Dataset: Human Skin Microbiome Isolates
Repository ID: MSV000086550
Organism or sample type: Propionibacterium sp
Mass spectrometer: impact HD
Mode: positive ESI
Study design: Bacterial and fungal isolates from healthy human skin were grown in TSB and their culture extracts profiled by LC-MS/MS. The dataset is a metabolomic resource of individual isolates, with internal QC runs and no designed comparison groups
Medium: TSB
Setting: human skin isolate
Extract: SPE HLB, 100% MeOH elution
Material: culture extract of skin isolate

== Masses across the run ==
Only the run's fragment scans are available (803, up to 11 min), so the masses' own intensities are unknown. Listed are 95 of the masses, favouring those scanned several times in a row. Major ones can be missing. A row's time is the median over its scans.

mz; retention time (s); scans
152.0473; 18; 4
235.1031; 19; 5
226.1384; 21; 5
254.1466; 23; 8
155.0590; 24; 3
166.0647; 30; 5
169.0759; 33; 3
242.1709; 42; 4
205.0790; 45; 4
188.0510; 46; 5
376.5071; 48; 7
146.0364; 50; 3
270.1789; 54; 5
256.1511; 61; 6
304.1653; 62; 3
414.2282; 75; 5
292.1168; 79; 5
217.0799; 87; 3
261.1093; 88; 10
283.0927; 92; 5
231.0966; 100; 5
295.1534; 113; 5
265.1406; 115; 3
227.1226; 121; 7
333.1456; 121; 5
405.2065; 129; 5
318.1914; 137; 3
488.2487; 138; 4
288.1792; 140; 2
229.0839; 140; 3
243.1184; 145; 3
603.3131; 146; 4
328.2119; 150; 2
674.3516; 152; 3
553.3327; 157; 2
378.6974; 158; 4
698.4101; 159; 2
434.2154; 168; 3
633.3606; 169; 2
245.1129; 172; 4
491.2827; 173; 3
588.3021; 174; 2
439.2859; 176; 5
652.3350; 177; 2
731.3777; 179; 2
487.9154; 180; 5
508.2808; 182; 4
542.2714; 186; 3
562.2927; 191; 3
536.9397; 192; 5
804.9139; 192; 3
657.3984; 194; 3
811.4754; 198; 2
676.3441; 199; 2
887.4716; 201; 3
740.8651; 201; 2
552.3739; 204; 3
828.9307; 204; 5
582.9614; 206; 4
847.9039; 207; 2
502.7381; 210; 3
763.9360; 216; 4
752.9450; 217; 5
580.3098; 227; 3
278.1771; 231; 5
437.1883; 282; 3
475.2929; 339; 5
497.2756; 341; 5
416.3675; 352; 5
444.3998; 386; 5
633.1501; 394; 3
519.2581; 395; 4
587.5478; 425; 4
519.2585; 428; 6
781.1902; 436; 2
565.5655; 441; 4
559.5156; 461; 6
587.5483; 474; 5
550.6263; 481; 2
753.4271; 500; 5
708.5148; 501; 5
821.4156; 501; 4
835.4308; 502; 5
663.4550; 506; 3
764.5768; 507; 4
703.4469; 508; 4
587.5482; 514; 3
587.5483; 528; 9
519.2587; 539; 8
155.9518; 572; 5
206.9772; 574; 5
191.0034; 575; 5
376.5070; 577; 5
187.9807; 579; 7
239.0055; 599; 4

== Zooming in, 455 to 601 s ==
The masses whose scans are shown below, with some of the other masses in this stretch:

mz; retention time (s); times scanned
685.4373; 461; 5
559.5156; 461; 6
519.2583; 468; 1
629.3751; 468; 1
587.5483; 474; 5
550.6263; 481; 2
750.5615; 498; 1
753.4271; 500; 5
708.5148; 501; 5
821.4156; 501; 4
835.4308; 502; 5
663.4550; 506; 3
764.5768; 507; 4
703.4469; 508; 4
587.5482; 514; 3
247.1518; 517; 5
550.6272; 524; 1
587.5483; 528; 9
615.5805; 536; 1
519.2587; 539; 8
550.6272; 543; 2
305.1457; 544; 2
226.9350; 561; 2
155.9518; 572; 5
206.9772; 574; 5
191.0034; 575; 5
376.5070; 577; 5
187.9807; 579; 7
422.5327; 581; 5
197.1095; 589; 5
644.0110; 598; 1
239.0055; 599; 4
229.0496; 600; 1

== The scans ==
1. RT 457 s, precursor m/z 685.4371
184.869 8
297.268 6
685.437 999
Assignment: The ion is C42H63NaO4P+. Another ion of the same compound would help confirm this.

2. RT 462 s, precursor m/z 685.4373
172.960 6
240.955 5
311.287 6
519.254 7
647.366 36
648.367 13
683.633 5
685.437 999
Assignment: Best ion formula, uncertain: C42H63NaO4P+. Another ion of the same compound would help confirm this.

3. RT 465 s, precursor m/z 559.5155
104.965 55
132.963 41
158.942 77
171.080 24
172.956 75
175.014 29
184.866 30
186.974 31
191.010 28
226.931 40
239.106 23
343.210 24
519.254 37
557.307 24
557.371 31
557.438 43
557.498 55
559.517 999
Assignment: Likely inorganic or metal-containing ion. A better scan would help confirm this.

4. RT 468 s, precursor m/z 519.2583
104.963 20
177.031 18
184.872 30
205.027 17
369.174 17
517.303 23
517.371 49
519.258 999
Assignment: Best ion formula, uncertain: C27H34F3N4O3+. A better scan would help confirm this.

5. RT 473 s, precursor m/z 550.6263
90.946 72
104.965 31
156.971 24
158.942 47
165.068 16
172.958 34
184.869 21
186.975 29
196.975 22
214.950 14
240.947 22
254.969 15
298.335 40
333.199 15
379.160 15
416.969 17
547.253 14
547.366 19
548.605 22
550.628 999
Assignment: Likely inorganic or metal-containing ion.

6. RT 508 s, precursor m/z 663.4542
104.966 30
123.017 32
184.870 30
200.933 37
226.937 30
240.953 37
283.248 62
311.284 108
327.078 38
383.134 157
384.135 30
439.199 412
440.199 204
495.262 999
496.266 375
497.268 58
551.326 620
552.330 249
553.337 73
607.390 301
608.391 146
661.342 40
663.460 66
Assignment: The ion is C42H64O4P+. A better scan would help confirm this.

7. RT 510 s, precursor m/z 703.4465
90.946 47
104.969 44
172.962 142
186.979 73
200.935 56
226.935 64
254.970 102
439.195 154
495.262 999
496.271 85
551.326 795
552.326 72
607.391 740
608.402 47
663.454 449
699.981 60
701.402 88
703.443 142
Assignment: Best ion formula, uncertain: C42H65NaO5P+.
Peaks:
- 172.962 C3H3NaO5P+
- 186.979 C6H4O5P+
- 495.262 C28H41NaO4P+
- 551.326 C32H49NaO4P+
- 663.454 C42H64O4P+ (HNaO lost)
- 703.443 C42H65NaO5P+ (precursor)

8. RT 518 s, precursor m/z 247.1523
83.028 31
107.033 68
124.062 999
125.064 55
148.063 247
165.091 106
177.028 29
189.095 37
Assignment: Fragments with one fitting formula: 107.033 C3H7O4+.

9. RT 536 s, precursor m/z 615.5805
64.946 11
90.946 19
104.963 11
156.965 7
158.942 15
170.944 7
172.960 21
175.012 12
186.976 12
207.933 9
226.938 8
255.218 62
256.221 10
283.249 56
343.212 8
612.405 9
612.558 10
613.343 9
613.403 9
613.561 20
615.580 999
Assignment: Likely inorganic or metal-containing ion.

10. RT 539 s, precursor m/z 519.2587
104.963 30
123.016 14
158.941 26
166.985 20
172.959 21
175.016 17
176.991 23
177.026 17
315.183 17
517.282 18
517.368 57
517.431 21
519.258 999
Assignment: Best ion formula, uncertain: C27H34F3N4O3+. A better scan would help confirm this.

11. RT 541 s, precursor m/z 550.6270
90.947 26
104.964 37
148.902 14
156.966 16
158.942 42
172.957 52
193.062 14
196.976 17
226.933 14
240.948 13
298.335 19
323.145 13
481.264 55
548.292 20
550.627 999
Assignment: Likely inorganic or metal-containing ion.

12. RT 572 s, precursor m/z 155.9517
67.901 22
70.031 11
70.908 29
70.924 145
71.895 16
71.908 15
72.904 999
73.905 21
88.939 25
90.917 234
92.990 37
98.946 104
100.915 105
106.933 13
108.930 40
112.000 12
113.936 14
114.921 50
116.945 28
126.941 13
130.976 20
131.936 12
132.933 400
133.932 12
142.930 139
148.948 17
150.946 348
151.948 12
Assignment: Likely inorganic or metal-containing ion.

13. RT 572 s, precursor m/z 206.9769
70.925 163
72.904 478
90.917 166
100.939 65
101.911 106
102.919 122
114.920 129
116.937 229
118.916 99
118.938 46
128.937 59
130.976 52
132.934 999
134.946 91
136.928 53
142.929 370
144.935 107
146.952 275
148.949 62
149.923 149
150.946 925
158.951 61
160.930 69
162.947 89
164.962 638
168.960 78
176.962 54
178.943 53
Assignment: Likely inorganic or metal-containing ion.

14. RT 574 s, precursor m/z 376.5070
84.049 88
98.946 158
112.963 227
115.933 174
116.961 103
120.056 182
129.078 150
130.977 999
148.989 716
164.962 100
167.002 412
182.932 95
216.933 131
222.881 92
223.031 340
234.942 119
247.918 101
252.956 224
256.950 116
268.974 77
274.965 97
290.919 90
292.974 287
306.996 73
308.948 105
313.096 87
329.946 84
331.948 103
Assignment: Likely inorganic or metal-containing ion. A better scan would help confirm this.

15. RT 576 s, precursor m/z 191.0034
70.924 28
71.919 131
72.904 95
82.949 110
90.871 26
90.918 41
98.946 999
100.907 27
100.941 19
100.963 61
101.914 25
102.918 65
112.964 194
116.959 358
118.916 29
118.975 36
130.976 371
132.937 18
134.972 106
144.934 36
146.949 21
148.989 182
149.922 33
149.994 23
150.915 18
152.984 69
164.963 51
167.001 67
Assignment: Likely inorganic or metal-containing ion.

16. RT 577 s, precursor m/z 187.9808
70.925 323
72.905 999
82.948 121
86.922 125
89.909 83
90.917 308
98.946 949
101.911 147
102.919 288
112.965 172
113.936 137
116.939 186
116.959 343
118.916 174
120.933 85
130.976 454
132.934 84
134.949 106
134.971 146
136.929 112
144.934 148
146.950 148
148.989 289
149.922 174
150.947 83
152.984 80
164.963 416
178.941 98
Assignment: Likely inorganic or metal-containing ion.

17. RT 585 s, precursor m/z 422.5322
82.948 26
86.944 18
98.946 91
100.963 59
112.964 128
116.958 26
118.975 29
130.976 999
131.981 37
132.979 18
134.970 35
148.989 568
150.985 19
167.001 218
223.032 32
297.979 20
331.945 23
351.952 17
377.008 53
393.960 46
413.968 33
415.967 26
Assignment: Likely inorganic or metal-containing ion.

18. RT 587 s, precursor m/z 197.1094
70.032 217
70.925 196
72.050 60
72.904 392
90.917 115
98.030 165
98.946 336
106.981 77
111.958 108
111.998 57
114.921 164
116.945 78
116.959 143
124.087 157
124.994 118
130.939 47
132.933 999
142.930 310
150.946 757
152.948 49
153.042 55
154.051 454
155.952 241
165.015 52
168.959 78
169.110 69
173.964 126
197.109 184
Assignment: Likely inorganic or metal-containing ion. A better scan would help confirm this.

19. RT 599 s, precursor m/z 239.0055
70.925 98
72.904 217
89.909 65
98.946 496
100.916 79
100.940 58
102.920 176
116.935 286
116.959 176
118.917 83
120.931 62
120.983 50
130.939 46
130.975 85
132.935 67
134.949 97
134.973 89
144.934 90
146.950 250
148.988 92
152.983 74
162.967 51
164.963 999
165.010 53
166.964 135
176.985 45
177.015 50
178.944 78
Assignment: Likely inorganic or metal-containing ion.

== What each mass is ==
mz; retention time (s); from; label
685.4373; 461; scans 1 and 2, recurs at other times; probably C42H63NaO4P+ (perhaps background, or a peak's tail)
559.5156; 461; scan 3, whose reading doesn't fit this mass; not assigned
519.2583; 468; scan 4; tentatively C27H34F3N4O3+
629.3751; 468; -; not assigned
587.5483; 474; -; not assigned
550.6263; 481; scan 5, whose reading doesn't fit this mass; not assigned
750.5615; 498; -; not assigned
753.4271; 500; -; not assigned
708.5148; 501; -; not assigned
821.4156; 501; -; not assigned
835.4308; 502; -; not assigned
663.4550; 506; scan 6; probably C42H64O4P+
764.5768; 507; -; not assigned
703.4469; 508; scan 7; tentatively C42H65NaO5P+
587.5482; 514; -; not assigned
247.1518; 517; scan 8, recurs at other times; not assigned (perhaps background, or a peak's tail)
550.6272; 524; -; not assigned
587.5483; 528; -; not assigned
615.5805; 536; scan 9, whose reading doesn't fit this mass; not assigned
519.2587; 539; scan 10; tentatively C27H34F3N4O3+
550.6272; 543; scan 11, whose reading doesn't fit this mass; not assigned
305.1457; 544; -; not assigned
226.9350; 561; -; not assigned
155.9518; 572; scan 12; probably an inorganic or metal-containing ion
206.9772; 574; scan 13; probably an inorganic or metal-containing ion
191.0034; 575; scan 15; probably an inorganic or metal-containing ion
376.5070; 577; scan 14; probably an inorganic or metal-containing ion
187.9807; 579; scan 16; probably an inorganic or metal-containing ion
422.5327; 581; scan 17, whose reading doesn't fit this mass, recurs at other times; not assigned (perhaps background, or a peak's tail)
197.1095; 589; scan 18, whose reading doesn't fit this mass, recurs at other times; not assigned (perhaps background, or a peak's tail)
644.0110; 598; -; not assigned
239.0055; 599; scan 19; probably an inorganic or metal-containing ion
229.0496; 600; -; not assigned